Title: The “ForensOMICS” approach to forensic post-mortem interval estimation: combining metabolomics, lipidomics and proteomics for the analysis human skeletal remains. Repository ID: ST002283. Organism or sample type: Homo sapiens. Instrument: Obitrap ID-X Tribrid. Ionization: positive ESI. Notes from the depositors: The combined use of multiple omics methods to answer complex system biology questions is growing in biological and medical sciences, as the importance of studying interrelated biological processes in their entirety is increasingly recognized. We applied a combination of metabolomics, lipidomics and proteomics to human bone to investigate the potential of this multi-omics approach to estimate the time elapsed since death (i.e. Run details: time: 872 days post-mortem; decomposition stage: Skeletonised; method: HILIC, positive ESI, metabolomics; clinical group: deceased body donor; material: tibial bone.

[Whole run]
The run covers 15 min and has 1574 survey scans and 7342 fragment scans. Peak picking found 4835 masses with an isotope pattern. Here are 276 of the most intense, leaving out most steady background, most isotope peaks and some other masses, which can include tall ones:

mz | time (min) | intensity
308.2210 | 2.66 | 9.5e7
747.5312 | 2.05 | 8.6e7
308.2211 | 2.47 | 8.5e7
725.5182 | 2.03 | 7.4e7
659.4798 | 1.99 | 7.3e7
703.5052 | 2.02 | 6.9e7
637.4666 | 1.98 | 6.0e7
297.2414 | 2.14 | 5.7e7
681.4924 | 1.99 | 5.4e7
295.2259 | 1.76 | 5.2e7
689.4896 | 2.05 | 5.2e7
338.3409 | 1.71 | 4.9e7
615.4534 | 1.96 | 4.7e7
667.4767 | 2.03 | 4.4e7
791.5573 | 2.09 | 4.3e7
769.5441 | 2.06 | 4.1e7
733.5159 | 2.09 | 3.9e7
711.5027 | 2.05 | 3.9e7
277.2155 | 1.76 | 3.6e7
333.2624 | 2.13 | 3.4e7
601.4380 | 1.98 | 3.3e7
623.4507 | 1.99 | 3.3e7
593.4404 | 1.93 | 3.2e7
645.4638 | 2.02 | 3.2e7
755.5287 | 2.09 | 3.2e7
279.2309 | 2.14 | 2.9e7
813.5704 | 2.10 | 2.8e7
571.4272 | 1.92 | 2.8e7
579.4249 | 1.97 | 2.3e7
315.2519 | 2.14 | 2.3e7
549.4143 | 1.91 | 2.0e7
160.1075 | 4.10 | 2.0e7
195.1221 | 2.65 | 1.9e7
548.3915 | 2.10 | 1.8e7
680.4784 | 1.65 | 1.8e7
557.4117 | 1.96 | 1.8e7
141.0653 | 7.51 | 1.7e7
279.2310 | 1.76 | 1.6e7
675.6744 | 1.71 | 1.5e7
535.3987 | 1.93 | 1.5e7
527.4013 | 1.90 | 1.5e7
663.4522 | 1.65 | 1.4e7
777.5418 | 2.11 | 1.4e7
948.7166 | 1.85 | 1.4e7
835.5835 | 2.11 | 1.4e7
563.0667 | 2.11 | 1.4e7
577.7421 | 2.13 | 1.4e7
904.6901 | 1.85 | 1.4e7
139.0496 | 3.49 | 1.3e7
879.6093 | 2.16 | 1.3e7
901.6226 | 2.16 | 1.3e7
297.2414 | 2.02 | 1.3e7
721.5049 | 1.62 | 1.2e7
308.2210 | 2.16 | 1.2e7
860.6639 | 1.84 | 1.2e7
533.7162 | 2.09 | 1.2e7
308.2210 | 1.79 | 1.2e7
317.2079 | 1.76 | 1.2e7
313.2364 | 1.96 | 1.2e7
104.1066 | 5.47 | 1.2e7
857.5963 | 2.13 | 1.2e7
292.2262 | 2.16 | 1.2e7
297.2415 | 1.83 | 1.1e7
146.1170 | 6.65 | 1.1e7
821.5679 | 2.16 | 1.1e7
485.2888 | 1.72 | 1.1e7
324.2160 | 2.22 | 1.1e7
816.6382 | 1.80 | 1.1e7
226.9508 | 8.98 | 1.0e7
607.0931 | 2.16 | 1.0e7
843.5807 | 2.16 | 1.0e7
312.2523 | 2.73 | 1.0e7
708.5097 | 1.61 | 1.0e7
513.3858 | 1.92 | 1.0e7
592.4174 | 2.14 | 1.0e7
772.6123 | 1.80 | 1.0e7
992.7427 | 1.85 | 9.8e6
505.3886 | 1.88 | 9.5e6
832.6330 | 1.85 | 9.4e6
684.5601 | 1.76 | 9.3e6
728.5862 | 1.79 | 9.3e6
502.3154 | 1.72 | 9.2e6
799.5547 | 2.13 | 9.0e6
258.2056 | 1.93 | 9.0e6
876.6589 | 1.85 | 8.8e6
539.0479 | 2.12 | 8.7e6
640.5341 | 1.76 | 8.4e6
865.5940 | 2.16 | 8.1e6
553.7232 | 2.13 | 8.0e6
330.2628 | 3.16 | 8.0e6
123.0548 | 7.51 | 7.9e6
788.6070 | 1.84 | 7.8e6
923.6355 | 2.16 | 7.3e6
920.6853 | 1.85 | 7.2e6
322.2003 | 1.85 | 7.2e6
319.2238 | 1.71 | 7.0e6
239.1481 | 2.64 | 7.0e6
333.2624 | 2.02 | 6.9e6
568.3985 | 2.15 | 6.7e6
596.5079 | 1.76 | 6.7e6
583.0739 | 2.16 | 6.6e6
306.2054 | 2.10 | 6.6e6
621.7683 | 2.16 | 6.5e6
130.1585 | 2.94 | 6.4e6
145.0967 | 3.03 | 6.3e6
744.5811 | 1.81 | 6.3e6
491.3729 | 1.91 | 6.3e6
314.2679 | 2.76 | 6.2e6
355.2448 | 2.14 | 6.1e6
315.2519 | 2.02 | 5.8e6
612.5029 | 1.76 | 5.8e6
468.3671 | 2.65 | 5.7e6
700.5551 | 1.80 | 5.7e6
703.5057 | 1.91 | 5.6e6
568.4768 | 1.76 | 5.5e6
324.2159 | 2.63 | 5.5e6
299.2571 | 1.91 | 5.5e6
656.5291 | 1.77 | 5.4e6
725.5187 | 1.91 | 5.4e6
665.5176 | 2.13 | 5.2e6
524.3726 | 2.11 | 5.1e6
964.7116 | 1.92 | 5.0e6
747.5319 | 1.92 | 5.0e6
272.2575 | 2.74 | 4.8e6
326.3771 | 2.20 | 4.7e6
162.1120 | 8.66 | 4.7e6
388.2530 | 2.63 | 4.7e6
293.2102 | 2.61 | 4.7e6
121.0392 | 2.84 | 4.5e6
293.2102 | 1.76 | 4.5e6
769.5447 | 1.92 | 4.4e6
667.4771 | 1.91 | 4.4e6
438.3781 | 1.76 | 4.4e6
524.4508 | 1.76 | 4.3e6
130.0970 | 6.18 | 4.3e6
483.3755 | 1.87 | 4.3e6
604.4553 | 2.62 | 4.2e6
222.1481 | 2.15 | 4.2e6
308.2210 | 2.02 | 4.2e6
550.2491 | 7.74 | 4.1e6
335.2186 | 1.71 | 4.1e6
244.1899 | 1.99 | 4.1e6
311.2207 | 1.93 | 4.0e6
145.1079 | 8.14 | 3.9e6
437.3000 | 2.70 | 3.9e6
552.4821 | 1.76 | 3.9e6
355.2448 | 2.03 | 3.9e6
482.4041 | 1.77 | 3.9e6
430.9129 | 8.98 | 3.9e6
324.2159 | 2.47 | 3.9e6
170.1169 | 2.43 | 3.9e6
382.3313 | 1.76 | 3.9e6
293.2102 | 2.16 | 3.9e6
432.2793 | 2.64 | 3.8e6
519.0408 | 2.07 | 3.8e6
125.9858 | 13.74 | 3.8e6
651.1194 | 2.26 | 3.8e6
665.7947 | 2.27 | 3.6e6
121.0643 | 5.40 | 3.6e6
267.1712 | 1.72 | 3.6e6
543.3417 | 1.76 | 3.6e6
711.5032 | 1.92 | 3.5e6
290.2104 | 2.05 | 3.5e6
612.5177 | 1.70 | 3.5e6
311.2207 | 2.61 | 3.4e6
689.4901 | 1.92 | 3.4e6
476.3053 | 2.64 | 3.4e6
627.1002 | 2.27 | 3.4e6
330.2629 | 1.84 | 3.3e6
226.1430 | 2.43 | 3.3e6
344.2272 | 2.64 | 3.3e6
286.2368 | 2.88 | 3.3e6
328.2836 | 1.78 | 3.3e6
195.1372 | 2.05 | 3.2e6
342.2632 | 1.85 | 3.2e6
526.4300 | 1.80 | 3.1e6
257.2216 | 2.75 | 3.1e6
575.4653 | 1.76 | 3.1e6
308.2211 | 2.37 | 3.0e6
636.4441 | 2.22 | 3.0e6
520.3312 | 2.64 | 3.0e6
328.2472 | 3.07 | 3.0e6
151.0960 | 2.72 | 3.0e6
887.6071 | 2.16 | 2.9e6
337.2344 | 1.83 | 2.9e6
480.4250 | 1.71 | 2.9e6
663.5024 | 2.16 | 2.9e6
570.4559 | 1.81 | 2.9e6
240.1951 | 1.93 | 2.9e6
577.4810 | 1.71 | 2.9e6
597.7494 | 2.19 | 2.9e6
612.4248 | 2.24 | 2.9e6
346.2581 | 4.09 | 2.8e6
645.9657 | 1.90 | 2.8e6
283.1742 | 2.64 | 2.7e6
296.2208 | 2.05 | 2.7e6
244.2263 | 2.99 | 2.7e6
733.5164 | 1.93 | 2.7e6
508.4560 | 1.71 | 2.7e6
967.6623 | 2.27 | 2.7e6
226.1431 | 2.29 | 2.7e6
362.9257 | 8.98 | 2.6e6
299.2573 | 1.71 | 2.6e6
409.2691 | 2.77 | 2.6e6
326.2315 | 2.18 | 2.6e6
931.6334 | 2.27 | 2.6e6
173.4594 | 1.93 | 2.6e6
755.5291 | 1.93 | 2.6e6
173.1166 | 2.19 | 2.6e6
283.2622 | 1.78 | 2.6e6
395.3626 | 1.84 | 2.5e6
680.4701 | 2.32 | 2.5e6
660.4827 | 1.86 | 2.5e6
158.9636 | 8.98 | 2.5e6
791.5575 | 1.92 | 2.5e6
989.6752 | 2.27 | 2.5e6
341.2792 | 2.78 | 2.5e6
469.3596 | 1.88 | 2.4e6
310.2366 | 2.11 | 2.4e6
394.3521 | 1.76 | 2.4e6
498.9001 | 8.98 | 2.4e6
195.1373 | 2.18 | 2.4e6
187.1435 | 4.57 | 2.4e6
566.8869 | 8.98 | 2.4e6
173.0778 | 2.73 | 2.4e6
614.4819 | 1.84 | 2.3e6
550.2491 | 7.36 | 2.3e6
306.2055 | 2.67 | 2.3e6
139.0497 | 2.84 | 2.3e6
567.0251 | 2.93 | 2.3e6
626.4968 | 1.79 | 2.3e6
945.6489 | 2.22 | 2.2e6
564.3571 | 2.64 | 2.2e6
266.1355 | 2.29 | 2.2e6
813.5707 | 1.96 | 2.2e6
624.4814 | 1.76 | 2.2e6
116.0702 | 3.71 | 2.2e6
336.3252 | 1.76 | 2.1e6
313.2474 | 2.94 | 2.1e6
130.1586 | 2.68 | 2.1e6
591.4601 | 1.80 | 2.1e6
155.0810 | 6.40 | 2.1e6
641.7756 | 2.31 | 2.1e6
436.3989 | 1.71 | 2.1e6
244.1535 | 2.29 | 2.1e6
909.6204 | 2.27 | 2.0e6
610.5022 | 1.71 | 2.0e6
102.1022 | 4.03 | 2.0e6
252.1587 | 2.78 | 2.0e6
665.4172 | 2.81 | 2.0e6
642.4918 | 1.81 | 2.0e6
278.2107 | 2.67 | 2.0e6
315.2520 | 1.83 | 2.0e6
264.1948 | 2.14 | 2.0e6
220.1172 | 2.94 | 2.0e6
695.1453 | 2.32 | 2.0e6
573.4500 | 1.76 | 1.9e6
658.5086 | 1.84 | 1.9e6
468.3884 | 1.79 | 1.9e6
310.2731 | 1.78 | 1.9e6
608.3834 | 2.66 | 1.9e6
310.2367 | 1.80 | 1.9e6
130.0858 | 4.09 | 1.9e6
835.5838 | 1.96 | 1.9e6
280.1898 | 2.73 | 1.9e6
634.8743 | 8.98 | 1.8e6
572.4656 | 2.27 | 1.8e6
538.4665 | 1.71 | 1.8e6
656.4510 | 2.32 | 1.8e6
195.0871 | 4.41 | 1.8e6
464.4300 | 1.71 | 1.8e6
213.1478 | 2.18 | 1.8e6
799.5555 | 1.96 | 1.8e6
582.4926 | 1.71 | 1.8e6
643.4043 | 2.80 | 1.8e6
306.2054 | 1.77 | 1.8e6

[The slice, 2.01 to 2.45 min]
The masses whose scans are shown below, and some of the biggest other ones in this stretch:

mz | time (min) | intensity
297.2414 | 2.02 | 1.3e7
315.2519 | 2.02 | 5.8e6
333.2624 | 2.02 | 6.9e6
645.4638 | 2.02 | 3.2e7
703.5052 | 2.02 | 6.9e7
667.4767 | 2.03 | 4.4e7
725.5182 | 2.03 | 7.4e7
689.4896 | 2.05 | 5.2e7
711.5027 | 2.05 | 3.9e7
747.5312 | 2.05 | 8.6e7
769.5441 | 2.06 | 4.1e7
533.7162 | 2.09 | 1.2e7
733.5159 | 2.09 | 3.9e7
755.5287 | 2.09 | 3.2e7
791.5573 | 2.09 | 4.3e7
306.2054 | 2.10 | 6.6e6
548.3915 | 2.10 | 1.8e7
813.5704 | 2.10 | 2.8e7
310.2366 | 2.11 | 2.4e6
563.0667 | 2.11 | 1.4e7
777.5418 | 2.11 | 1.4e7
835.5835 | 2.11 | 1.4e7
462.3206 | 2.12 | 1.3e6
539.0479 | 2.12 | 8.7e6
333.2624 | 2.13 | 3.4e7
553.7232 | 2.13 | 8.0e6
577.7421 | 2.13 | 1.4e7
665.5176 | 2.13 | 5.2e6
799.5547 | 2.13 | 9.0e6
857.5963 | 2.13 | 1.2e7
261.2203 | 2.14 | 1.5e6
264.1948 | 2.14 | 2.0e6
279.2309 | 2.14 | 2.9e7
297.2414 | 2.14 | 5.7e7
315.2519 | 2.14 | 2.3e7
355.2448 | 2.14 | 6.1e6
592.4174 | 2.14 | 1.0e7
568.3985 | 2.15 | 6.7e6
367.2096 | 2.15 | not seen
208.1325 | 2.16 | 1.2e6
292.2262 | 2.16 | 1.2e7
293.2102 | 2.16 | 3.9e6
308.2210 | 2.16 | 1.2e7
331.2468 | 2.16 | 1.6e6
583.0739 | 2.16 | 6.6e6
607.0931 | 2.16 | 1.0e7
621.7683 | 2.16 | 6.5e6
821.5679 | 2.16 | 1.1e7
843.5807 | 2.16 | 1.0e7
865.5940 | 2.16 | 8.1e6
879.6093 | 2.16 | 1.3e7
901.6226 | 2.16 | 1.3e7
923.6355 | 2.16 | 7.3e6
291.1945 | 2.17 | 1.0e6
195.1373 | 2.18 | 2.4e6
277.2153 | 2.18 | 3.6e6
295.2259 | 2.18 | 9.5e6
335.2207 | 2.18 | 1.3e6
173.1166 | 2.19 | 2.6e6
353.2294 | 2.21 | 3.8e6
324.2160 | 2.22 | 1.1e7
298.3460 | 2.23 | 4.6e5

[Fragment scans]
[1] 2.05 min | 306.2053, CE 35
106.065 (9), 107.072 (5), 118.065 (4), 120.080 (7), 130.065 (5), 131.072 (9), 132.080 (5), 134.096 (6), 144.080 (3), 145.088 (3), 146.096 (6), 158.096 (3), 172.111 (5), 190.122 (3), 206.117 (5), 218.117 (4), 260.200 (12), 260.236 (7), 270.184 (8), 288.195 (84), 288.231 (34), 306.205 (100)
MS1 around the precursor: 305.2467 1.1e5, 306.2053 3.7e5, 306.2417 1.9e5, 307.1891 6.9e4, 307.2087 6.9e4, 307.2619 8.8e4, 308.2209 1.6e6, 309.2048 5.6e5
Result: C18H28NO3+; most likely C18H27NO3 as [M+H]+. No structure assigned. Confidence 0.88.
Fragment ions: m/z 106.065 C7H8N+ | m/z 118.065 C8H8N+ | m/z 120.080 C8H10N+ | m/z 130.065 C9H8N+ | m/z 131.072 C9H9N+• | m/z 132.080 C9H10N+ | m/z 134.096 C9H12N+ | m/z 146.096 C10H12N+ | m/z 172.111 C12H14N+ | m/z 190.122 C12H16NO+ | m/z 206.117 C12H16NO2+ | m/z 218.117 C13H16NO2+ (loss of C5H12O) | m/z 260.200 C17H26NO+ (loss of CH2O2) | m/z 270.184 C18H24NO+ (loss of 2 H2O) | m/z 288.195 C18H26NO2+ (loss of H2O) | m/z 306.205 precursor

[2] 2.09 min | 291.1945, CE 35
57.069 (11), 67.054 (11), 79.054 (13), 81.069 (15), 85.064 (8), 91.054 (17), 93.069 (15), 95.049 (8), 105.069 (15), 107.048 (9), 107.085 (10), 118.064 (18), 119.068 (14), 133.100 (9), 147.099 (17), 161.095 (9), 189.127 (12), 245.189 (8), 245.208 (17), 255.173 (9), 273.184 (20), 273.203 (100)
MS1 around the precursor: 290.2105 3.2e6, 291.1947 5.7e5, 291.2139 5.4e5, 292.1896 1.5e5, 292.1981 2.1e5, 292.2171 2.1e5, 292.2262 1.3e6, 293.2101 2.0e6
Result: Ion formula C18H27O3+; adduct and structure open.

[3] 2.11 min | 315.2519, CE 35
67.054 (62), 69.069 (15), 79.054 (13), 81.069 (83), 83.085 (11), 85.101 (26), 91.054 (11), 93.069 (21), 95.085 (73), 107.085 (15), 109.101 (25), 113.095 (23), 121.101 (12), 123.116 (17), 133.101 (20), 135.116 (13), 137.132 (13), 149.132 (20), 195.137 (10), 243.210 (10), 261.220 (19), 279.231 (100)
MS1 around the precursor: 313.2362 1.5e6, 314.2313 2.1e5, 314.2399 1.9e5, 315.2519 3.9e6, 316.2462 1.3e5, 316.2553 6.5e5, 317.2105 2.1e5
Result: C18H35O4+; most likely C18H34O4 as [M+H]+. No structure assigned. Confidence 0.93. Class: Fatty Acyls.
Fragment ions: m/z 67.054 C5H7+ | m/z 69.069 C5H9+ | m/z 79.054 C6H7+ | m/z 81.069 C6H9+ | m/z 83.085 C6H11+ | m/z 85.101 C6H13+ | m/z 91.054 C7H7+ | m/z 93.069 C7H9+ | m/z 95.085 C7H11+ | m/z 107.085 C8H11+ | m/z 109.101 C8H13+ | m/z 113.095 C7H13O+ | m/z 121.101 C9H13+ | m/z 123.116 C9H15+ | m/z 133.101 C10H13+ | m/z 135.116 C10H15+ | m/z 137.132 C10H17+ | m/z 149.132 C11H17+ | m/z 243.210 C18H27+ | m/z 261.220 C18H29O+ (loss of 3 H2O) | m/z 279.231 C18H31O2+ (loss of 2 H2O)

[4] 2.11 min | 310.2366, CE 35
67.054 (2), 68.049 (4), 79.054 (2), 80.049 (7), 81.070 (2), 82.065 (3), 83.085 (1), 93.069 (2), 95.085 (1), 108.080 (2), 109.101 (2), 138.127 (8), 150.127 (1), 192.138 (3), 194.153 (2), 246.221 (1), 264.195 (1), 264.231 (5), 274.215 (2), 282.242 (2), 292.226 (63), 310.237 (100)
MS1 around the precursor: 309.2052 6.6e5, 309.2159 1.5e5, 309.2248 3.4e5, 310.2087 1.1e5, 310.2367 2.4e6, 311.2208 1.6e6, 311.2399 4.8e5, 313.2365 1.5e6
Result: Ion formula C18H32NO3+; adduct and structure open. Confidence 0.99.
Fragment ions: m/z 68.049 C4H6N+ | m/z 80.049 C5H6N+ | m/z 82.065 C5H8N+ | m/z 138.127 C9H16N+ | m/z 192.138 C12H18NO+ | m/z 264.231 C17H30NO+ (loss of CH2O2) | m/z 292.226 C18H30NO2+ (loss of H2O) | m/z 310.237 precursor

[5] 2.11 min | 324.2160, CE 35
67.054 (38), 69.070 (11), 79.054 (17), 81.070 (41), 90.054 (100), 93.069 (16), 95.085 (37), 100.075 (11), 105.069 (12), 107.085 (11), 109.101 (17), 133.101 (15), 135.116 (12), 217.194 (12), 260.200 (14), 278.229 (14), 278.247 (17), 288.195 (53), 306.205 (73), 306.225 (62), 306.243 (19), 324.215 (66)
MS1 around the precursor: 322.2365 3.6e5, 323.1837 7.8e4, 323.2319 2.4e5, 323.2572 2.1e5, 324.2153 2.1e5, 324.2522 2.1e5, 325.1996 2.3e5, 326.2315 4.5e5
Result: C18H30NO4+; most likely C18H29NO4 as [M+H]+. No structure assigned. Confidence 0.81.
Fragment ions: m/z 67.054 C5H7+ | m/z 69.070 C5H9+ | m/z 79.054 C6H7+ | m/z 81.070 C6H9+ | m/z 90.054 C3H8NO2+ | m/z 93.069 C7H9+ | m/z 95.085 C7H11+ | m/z 100.075 C5H10NO+ | m/z 105.069 C8H9+ | m/z 107.085 C8H11+ | m/z 109.101 C8H13+ | m/z 133.101 C10H13+ | m/z 135.116 C10H15+ | m/z 217.194 C16H25+ | m/z 260.200 C17H26NO+ (loss of CH2O2 + H2O) | m/z 288.195 C18H26NO2+ (loss of 2 H2O) | m/z 306.205 C18H28NO3+ (loss of H2O) | m/z 324.215 precursor
Structure candidates for C18H29NO4 [M+H]+, most likely first: CCCCCC(O)C=Cc1ocnc1CCCCCCC(=O)O, p=11% | other, p=89%

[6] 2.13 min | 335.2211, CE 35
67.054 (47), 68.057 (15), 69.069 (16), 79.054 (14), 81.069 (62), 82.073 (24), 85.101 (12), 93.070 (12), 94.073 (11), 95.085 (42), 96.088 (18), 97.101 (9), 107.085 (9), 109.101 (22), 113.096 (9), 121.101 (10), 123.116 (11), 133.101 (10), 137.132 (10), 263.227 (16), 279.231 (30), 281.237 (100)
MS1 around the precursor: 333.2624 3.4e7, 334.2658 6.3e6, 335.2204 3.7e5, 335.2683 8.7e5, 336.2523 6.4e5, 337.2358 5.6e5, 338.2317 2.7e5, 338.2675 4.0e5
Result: Ion formula C20H31O4+; adduct and structure open. Confidence 1.00. The spectrum may be mixed.
Fragment ions: m/z 67.054 C5H7+ | m/z 69.069 C5H9+ | m/z 79.054 C6H7+ | m/z 81.069 C6H9+ | m/z 85.101 C6H13+ | m/z 93.070 C7H9+ | m/z 95.085 C7H11+ | m/z 97.101 C7H13+ | m/z 107.085 C8H11+ | m/z 109.101 C8H13+ | m/z 113.096 C7H13O+ | m/z 121.101 C9H13+ | m/z 123.116 C9H15+ | m/z 133.101 C10H13+ | m/z 137.132 C10H17+ | m/z 279.231 C18H31O2+ (loss of C2O2)

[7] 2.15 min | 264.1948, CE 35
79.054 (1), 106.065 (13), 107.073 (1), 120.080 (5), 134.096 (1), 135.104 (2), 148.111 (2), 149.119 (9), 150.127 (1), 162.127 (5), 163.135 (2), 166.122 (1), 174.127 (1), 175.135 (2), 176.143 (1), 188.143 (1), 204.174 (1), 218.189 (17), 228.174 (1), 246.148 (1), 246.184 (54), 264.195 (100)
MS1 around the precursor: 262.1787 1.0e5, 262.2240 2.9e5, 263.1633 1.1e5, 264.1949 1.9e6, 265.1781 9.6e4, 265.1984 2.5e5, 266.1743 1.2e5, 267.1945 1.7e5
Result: C16H26NO2+; most likely C16H25NO2 as [M+H]+. No structure assigned. Confidence 0.93.
Fragment ions: m/z 106.065 C7H8N+ | m/z 120.080 C8H10N+ | m/z 149.119 C10H15N+• | m/z 162.127 C11H16N+ | m/z 218.189 C15H24N+ (loss of CH2O2) | m/z 246.184 C16H24NO+ (loss of H2O) | m/z 264.195 precursor
Structure candidates for C16H25NO2 [M+H]+, most likely first: 11-pyridin-4-ylundecanoic acid, O=C(O)CCCCCCCCCCc1ccncc1, p=10% | 11-pyridin-2-ylundecanoic acid, O=C(O)CCCCCCCCCCc1ccccn1, p=9% | other, p=81%

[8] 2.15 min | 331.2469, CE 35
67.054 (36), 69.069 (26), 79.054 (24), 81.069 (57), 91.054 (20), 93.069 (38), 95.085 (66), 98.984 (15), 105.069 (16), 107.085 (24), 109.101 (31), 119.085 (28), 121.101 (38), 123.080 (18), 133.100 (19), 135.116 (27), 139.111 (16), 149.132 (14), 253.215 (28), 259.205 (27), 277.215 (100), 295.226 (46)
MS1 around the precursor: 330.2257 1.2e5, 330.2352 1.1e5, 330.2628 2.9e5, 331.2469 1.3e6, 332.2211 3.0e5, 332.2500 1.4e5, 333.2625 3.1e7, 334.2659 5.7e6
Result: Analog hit: FA 18:2;O | [M+H]+ | delta +34.0055 | +H2O2. Formula C18H34O5, [M+H]+. Treat the relationship as a lead only.
Fragment ions: m/z 67.054 C5H7+ | m/z 69.069 C5H9+ | m/z 79.054 C6H7+ | m/z 81.069 C6H9+ | m/z 91.054 C7H7+ | m/z 93.069 C7H9+ | m/z 95.085 C7H11+ | m/z 105.069 C8H9+ | m/z 107.085 C8H11+ | m/z 109.101 C8H13+ | m/z 119.085 C9H11+ | m/z 121.101 C9H13+ | m/z 133.100 C10H13+ | m/z 135.116 C10H15+ | m/z 139.111 C9H15O+ | m/z 149.132 C11H17+ | m/z 277.215 C18H29O2+ (loss of 3 H2O) | m/z 295.226 C18H31O3+ (loss of 2 H2O)

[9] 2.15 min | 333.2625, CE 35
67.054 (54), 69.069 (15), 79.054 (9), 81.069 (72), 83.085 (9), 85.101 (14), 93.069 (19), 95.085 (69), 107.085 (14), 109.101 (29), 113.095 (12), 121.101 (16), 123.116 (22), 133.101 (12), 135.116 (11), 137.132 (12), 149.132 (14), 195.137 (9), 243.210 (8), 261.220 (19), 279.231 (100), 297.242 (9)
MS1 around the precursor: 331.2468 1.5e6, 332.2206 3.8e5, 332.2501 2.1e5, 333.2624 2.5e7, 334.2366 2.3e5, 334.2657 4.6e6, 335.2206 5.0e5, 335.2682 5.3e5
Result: Ion formula C18H37O5+; adduct and structure open. Confidence 1.00. Class: Fatty Acyls.
Fragment ions: m/z 67.054 C5H7+ | m/z 69.069 C5H9+ | m/z 79.054 C6H7+ | m/z 81.069 C6H9+ | m/z 83.085 C6H11+ | m/z 85.101 C6H13+ | m/z 93.069 C7H9+ | m/z 95.085 C7H11+ | m/z 107.085 C8H11+ | m/z 109.101 C8H13+ | m/z 113.095 C7H13O+ | m/z 121.101 C9H13+ | m/z 123.116 C9H15+ | m/z 133.101 C10H13+ | m/z 135.116 C10H15+ | m/z 137.132 C10H17+ | m/z 149.132 C11H17+ | m/z 243.210 C18H27+ | m/z 261.220 C18H29O+ | m/z 279.231 C18H31O2+ (loss of 3 H2O) | m/z 297.242 C18H33O3+ (loss of 2 H2O)

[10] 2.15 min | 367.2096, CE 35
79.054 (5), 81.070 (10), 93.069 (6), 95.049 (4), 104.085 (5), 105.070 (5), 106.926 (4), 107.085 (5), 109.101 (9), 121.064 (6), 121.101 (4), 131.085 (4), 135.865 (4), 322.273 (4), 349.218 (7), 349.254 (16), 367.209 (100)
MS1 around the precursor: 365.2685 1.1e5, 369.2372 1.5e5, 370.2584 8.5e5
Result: Ion formula probably C20H31O6+. A better scan would help confirm this. Confidence 0.75.
Fragment ions: m/z 79.054 C6H7+ | m/z 81.070 C6H9+ | m/z 93.069 C7H9+ | m/z 95.049 C6H7O+ | m/z 105.070 C8H9+ | m/z 107.085 C8H11+ | m/z 109.101 C8H13+ | m/z 121.064 C8H9O+ | m/z 121.101 C9H13+ | m/z 131.085 C10H11+ | m/z 367.209 precursor
Structure candidates for C20H30O6 [M+H]+, most likely first: O=C1C2OC3(CCCCCC3)OC2COC12COC1(CCCCCC1)O2, p=22% | other, p=78%

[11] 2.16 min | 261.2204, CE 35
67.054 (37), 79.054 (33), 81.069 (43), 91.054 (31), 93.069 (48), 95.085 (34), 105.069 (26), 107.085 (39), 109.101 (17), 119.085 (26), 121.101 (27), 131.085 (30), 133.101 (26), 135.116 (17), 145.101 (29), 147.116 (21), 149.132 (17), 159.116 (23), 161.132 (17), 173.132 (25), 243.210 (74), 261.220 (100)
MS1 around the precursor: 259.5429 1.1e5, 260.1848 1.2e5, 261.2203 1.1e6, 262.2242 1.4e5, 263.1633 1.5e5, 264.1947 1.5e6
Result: Appears at about the same time as scan 3, which has this ion among its fragments, so it may be a piece broken off in the ion source. Going by this scan only: Ion formula C18H29O+; adduct and structure open. Confidence 1.00. Class: Fatty Acyls.
Fragment ions: m/z 67.054 C5H7+ | m/z 79.054 C6H7+ | m/z 81.069 C6H9+ | m/z 91.054 C7H7+ | m/z 93.069 C7H9+ | m/z 95.085 C7H11+ | m/z 105.069 C8H9+ | m/z 107.085 C8H11+ | m/z 109.101 C8H13+ | m/z 119.085 C9H11+ | m/z 121.101 C9H13+ | m/z 131.085 C10H11+ | m/z 133.101 C10H13+ | m/z 135.116 C10H15+ | m/z 145.101 C11H13+ | m/z 147.116 C11H15+ | m/z 149.132 C11H17+ | m/z 159.116 C12H15+ | m/z 161.132 C12H17+ | m/z 173.132 C13H17+ (loss of C5H12O) | m/z 243.210 C18H27+ (loss of H2O) | m/z 261.220 precursor

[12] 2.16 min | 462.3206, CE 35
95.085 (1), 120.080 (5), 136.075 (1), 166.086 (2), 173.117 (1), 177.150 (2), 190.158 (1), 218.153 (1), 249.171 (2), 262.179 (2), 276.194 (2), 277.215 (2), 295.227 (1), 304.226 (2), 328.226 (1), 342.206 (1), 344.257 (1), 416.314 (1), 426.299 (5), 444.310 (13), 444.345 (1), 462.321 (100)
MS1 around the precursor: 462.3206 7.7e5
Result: The ion is best explained as C27H44NO5+.
Fragment ions: m/z 95.085 C7H11+ | m/z 120.080 C8H10N+ | m/z 136.075 C8H10NO+ | m/z 166.086 C9H12NO2+ | m/z 173.117 C9H17O3+ | m/z 177.150 C12H19N+• | m/z 190.158 C13H20N+ | m/z 218.153 C14H20NO+ | m/z 249.171 C15H23NO2+• | m/z 262.179 C16H24NO2+ | m/z 276.194 C17H26NO2+ | m/z 277.215 C18H29O2+ | m/z 304.226 C19H30NO2+ | m/z 328.226 C21H30NO2+ | m/z 344.257 C22H34NO2+ | m/z 416.314 C26H42NO3+ (loss of CH2O2) | m/z 426.299 C27H40NO3+ (loss of 2 H2O) | m/z 444.310 C27H42NO4+ (loss of H2O) | m/z 462.321 precursor

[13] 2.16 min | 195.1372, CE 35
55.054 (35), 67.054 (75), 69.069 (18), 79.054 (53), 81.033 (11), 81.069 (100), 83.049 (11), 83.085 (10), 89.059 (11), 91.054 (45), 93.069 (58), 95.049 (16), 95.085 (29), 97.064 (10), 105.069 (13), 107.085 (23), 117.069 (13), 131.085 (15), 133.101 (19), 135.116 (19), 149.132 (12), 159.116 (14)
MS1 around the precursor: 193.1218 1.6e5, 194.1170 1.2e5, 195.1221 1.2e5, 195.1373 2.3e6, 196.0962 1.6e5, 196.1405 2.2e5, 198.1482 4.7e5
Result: Ion formula C12H19O2+; adduct and structure open. Confidence 1.00.
Fragment ions: m/z 55.054 C4H7+ | m/z 67.054 C5H7+ | m/z 69.069 C5H9+ | m/z 79.054 C6H7+ | m/z 81.033 C5H5O+ | m/z 81.069 C6H9+ | m/z 83.049 C5H7O+ | m/z 83.085 C6H11+ | m/z 91.054 C7H7+ | m/z 93.069 C7H9+ | m/z 95.049 C6H7O+ | m/z 95.085 C7H11+ | m/z 97.064 C6H9O+ (loss of C6H10O) | m/z 105.069 C8H9+ (loss of C4H10O2) | m/z 107.085 C8H11+ (loss of C4H8O2) | m/z 117.069 C9H9+ | m/z 131.085 C10H11+ | m/z 133.101 C10H13+ (loss of C2H6O2) | m/z 135.116 C10H15+ (loss of C2H4O2) | m/z 149.132 C11H17+ (loss of CH2O2) | m/z 159.116 C12H15+ (loss of 2 H2O)

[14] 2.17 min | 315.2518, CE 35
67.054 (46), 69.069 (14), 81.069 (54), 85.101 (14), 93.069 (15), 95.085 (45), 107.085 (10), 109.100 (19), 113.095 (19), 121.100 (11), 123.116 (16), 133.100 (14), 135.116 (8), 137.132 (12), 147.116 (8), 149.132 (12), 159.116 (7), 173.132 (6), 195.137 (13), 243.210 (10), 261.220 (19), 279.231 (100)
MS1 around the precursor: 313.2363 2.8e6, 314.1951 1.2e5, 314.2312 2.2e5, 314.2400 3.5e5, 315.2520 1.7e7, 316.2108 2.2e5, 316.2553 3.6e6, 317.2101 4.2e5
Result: Appears at about the same time as scan 9, and the two masses fit one molecule, C18H36O5, as [M+H]+ there and [M+H-H2O]+ here. The ion is then C18H35O4+.
Fragment ions: m/z 67.054 C5H7+ | m/z 69.069 C5H9+ | m/z 81.069 C6H9+ | m/z 85.101 C6H13+ | m/z 93.069 C7H9+ | m/z 95.085 C7H11+ | m/z 107.085 C8H11+ | m/z 109.100 C8H13+ | m/z 113.095 C7H13O+ | m/z 121.100 C9H13+ | m/z 123.116 C9H15+ | m/z 133.100 C10H13+ | m/z 135.116 C10H15+ | m/z 137.132 C10H17+ | m/z 147.116 C11H15+ | m/z 149.132 C11H17+ | m/z 159.116 C12H15+ | m/z 173.132 C13H17+ | m/z 243.210 C18H27+ | m/z 261.220 C18H29O+ (loss of 3 H2O) | m/z 279.231 C18H31O2+ (loss of 2 H2O)

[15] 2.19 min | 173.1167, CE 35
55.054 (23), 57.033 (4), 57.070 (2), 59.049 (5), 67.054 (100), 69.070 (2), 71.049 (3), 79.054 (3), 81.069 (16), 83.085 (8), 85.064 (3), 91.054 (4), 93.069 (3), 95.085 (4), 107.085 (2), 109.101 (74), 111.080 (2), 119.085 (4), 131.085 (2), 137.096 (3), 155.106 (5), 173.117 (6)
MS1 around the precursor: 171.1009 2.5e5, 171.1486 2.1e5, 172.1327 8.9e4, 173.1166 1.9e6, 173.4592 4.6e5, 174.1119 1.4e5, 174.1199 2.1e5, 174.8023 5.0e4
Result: Ion formula C9H17O3+; adduct and structure open. Confidence 1.00.
Fragment ions: m/z 55.054 C4H7+ | m/z 57.033 C3H5O+ | m/z 59.049 C3H7O+ | m/z 67.054 C5H7+ | m/z 81.069 C6H9+ (loss of C3H8O3) | m/z 83.085 C6H11+ (loss of C3H6O3) | m/z 91.054 C7H7+ | m/z 109.101 C8H13+ (loss of CH2O2 + H2O) | m/z 119.085 C9H11+ (loss of 3 H2O) | m/z 155.106 C9H15O2+ (loss of H2O) | m/z 173.117 precursor

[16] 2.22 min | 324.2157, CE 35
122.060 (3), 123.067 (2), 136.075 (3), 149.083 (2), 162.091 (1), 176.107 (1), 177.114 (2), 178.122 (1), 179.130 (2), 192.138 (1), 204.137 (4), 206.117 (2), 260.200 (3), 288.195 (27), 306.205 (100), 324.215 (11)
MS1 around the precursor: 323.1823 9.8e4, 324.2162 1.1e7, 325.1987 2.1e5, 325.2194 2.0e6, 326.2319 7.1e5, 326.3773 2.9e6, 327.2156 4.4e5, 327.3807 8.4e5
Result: C18H30NO4+; most likely C18H29NO4 as [M+H]+. No structure assigned. Confidence 0.99.
Fragment ions: m/z 204.137 C13H18NO+ | m/z 288.195 C18H26NO2+ (loss of 2 H2O) | m/z 306.205 C18H28NO3+ (loss of H2O) | m/z 324.215 precursor

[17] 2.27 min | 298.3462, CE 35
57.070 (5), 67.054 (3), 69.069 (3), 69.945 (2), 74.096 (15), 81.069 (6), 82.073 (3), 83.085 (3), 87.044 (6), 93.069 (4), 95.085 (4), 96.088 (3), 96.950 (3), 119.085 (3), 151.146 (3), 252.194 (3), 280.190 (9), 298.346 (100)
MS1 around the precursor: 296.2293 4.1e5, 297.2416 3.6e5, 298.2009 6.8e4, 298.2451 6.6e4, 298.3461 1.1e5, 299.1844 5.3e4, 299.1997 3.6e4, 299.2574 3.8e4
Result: Ion formula C20H44N+; adduct and structure open. The spectrum may be mixed.

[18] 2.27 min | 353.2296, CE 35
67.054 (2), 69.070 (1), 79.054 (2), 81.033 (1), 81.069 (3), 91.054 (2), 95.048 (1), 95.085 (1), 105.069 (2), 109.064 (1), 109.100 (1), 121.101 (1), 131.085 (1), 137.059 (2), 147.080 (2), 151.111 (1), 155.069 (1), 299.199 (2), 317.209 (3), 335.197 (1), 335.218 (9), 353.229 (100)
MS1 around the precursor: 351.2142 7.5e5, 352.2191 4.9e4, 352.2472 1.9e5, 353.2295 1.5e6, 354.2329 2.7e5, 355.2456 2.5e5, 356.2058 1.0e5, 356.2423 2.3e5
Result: Elutes with scan 8, and together they fit one molecule, C18H34O5, as [M+H]+ there and [M+Na]+ here. Going by this scan only: Ion formula probably C20H33O5+. This ion alone may not settle the call. Confidence 0.79.
Fragment ions: m/z 67.054 C5H7+ | m/z 69.070 C5H9+ | m/z 79.054 C6H7+ | m/z 81.033 C5H5O+ | m/z 81.069 C6H9+ | m/z 91.054 C7H7+ | m/z 95.048 C6H7O+ | m/z 95.085 C7H11+ | m/z 105.069 C8H9+ | m/z 109.064 C7H9O+ | m/z 109.100 C8H13+ | m/z 121.101 C9H13+ | m/z 131.085 C10H11+ | m/z 137.059 C8H9O2+ | m/z 147.080 C10H11O+ | m/z 151.111 C10H15O+ | m/z 155.069 C8H11O3+ | m/z 299.199 C20H27O2+ (loss of 3 H2O) | m/z 317.209 C20H29O3+ (loss of 2 H2O) | m/z 353.229 precursor

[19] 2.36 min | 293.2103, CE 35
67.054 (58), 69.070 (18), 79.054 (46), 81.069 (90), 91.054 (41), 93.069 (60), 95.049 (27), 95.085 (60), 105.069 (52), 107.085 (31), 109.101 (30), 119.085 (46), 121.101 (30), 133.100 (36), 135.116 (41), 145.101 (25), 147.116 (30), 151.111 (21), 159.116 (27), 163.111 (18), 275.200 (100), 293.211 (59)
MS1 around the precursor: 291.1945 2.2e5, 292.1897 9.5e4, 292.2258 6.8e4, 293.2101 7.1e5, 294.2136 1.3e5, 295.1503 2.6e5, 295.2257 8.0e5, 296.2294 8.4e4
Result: Ion formula C18H29O3+; adduct and structure open. Confidence 1.00. Class: Fatty Acyls.
Fragment ions: m/z 67.054 C5H7+ | m/z 69.070 C5H9+ | m/z 79.054 C6H7+ | m/z 81.069 C6H9+ | m/z 91.054 C7H7+ | m/z 93.069 C7H9+ | m/z 95.049 C6H7O+ | m/z 95.085 C7H11+ | m/z 105.069 C8H9+ | m/z 107.085 C8H11+ | m/z 109.101 C8H13+ | m/z 119.085 C9H11+ | m/z 121.101 C9H13+ | m/z 133.100 C10H13+ | m/z 135.116 C10H15+ | m/z 145.101 C11H13+ | m/z 147.116 C11H15+ | m/z 151.111 C10H15O+ | m/z 159.116 C12H15+ | m/z 163.111 C11H15O+ | m/z 275.200 C18H27O2+ (loss of H2O) | m/z 293.211 precursor

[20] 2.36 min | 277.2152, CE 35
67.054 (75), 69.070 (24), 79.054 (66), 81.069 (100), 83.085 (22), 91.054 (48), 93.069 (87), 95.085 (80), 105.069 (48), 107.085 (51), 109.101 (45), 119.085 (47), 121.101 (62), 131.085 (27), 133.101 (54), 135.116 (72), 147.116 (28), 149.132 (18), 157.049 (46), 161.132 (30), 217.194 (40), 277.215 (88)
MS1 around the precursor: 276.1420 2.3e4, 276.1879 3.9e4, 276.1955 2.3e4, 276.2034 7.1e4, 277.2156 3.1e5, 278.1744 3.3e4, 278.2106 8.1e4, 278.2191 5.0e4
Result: Ion formula C18H29O2+; adduct and structure open. Confidence 1.00. Class: Fatty Acyls.
Fragment ions: m/z 67.054 C5H7+ | m/z 69.070 C5H9+ | m/z 79.054 C6H7+ | m/z 81.069 C6H9+ | m/z 83.085 C6H11+ | m/z 91.054 C7H7+ | m/z 93.069 C7H9+ | m/z 95.085 C7H11+ | m/z 105.069 C8H9+ | m/z 107.085 C8H11+ | m/z 109.101 C8H13+ | m/z 119.085 C9H11+ | m/z 121.101 C9H13+ | m/z 131.085 C10H11+ | m/z 133.101 C10H13+ | m/z 135.116 C10H15+ | m/z 147.116 C11H15+ | m/z 149.132 C11H17+ | m/z 161.132 C12H17+ | m/z 217.194 C16H25+ (loss of C2H4O2) | m/z 277.215 precursor

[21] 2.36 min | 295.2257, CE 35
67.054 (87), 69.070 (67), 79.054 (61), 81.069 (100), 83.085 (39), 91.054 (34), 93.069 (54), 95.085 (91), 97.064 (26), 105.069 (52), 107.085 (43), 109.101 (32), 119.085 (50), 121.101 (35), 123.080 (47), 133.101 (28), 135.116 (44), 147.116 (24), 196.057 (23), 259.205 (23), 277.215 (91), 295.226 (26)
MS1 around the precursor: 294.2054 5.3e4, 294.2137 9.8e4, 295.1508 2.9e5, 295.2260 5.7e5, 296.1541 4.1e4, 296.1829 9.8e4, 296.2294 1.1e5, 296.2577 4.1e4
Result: This mass peaks at the same time as that of scan 8, and together they fit one molecule, C18H34O5, as [M+H]+ there and [M+H-2H2O]+ here. The ion is then C18H31O3+.
Fragment ions: m/z 67.054 C5H7+ | m/z 69.070 C5H9+ | m/z 79.054 C6H7+ | m/z 81.069 C6H9+ | m/z 83.085 C6H11+ | m/z 91.054 C7H7+ | m/z 93.069 C7H9+ | m/z 95.085 C7H11+ | m/z 97.064 C6H9O+ | m/z 105.069 C8H9+ | m/z 107.085 C8H11+ | m/z 109.101 C8H13+ | m/z 119.085 C9H11+ | m/z 121.101 C9H13+ | m/z 123.080 C8H11O+ | m/z 133.101 C10H13+ | m/z 135.116 C10H15+ | m/z 147.116 C11H15+ | m/z 259.205 C18H27O+ (loss of 2 H2O) | m/z 277.215 C18H29O2+ (loss of H2O) | m/z 295.226 precursor

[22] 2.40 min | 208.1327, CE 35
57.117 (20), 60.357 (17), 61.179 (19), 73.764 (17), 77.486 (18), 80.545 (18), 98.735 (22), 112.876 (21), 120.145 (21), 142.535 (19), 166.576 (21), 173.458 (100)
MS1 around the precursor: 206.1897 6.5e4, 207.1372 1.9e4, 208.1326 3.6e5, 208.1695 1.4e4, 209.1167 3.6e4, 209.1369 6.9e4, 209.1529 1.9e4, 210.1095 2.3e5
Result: Ion formula C12H18NO2+; adduct and structure open. A better scan would help confirm this. Much of the strong signal is not assigned to this ion.

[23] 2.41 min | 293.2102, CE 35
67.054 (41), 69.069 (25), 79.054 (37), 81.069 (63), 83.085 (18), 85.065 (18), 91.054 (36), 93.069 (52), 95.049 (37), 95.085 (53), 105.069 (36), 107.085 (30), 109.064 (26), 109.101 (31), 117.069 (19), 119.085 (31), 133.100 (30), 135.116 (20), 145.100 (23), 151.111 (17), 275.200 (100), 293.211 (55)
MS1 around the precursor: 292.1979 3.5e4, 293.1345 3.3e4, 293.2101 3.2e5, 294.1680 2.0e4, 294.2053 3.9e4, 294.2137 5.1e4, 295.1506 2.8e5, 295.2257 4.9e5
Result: Ion formula C18H29O3+; adduct and structure open. Confidence 1.00.
Fragment ions: m/z 67.054 C5H7+ | m/z 69.069 C5H9+ | m/z 79.054 C6H7+ | m/z 81.069 C6H9+ | m/z 83.085 C6H11+ | m/z 85.065 C5H9O+ | m/z 91.054 C7H7+ | m/z 93.069 C7H9+ | m/z 95.049 C6H7O+ | m/z 95.085 C7H11+ | m/z 105.069 C8H9+ | m/z 107.085 C8H11+ | m/z 109.064 C7H9O+ | m/z 109.101 C8H13+ | m/z 117.069 C9H9+ | m/z 119.085 C9H11+ | m/z 133.100 C10H13+ | m/z 135.116 C10H15+ | m/z 145.100 C11H13+ | m/z 151.111 C10H15O+ | m/z 275.200 C18H27O2+ (loss of H2O) | m/z 293.211 precursor

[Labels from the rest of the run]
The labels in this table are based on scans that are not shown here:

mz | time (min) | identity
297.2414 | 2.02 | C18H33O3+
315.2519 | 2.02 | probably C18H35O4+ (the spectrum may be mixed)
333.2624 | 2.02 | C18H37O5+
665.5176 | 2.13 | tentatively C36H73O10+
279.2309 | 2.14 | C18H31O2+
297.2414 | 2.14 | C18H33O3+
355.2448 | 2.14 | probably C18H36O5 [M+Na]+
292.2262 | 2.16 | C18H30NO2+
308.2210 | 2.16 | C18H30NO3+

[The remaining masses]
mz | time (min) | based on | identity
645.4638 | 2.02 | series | probably an ethoxylated polymer, one of a series with steps of C2H4O
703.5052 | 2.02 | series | probably an ethoxylated polymer, one of a series with steps of C2H4O
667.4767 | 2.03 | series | probably an ethoxylated polymer, one of a series with steps of C2H4O
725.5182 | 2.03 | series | probably an ethoxylated polymer, one of a series with steps of C2H4O
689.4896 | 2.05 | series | probably an ethoxylated polymer, one of a series with steps of C2H4O
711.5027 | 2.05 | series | probably an ethoxylated polymer, one of a series with steps of C2H4O
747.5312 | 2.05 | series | probably an ethoxylated polymer, one of a series with steps of C2H4O
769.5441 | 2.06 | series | probably an ethoxylated polymer, one of a series with steps of C2H4O
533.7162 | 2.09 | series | probably an ethoxylated polymer, one of a series with steps of C2H4O
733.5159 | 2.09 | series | probably an ethoxylated polymer, one of a series with steps of C2H4O
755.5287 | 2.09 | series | probably an ethoxylated polymer, one of a series with steps of C2H4O
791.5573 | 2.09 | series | probably an ethoxylated polymer, one of a series with steps of C2H4O
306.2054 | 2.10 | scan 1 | probably C18H27NO3 [M+H]+
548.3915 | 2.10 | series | probably an ethoxylated polymer, one of a series with steps of C2H4O
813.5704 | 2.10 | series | probably an ethoxylated polymer, one of a series with steps of C2H4O
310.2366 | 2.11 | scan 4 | C18H32NO3+
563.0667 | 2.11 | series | probably an ethoxylated polymer, one of a series with steps of C2H4O
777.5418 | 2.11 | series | probably an ethoxylated polymer, one of a series with steps of C2H4O
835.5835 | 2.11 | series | probably an ethoxylated polymer, one of a series with steps of C2H4O
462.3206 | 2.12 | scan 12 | C27H44NO5+
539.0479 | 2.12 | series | probably an ethoxylated polymer, one of a series with steps of C2H4O
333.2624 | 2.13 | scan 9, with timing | probably [M+H]+ of the molecule that gives 355.2448 (C18H36O5)
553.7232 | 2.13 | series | probably an ethoxylated polymer, one of a series with steps of C2H4O
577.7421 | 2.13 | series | probably an ethoxylated polymer, one of a series with steps of C2H4O
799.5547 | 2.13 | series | probably an ethoxylated polymer, one of a series with steps of C2H4O
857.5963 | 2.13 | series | probably an ethoxylated polymer, one of a series with steps of C2H4O
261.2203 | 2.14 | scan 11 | C18H29O+
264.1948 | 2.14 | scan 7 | probably C16H25NO2 [M+H]+
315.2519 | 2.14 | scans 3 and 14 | probably C18H34O4 [M+H]+
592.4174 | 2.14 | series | probably an ethoxylated polymer, one of a series with steps of C2H4O
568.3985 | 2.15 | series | probably an ethoxylated polymer, one of a series with steps of C2H4O
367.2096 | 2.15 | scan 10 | tentatively C20H31O6+ (not in the survey scan, so doubtful)
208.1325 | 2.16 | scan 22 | probably C12H18NO2+ (the spectrum may be mixed)
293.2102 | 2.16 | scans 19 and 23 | C18H29O3+
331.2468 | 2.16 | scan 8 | probably C18H34O5 [M+H]+
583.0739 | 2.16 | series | probably an ethoxylated polymer, one of a series with steps of C2H4O
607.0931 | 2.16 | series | probably an ethoxylated polymer, one of a series with steps of C2H4O
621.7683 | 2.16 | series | probably an ethoxylated polymer, one of a series with steps of C2H4O
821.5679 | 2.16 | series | probably an ethoxylated polymer, one of a series with steps of C2H4O
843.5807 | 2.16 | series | probably an ethoxylated polymer, one of a series with steps of C2H4O
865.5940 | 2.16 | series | probably an ethoxylated polymer, one of a series with steps of C2H4O
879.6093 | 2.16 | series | probably an ethoxylated polymer, one of a series with steps of C2H4O
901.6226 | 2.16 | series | probably an ethoxylated polymer, one of a series with steps of C2H4O
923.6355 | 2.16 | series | probably an ethoxylated polymer, one of a series with steps of C2H4O
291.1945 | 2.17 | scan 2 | probably C18H27O3+, in a PEG-type series, so probably a contaminant
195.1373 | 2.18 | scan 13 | C12H19O2+, in a PEG-type series, so probably a contaminant
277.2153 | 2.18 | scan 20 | C18H29O2+
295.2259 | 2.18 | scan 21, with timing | probably [M+H-2H2O]+ of the molecule that gives 331.2468 (C18H34O5)
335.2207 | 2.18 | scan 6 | C20H31O4+ (the spectrum may be mixed), in a PEG-type series, so probably a contaminant
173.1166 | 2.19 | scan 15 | C9H17O3+
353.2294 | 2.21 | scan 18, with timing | tentatively C20H33O5+, though it may just be [M+Na]+ of the molecule that gives 331.2468 (C18H34O5)
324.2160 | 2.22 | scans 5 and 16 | probably C18H29NO4 [M+H]+
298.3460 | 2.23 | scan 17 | probably C20H44N+ (the spectrum may be mixed)

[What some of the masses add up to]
- At 2.14 min, 2 masses probably come from one molecule, C18H36O5: 355.2448 [M+Na]+ and 333.2624 [M+H]+.
- At 2.16 min, 2 masses probably come from one molecule, C18H34O5: 331.2468 [M+H]+ and 295.2259 [M+H-2H2O]+.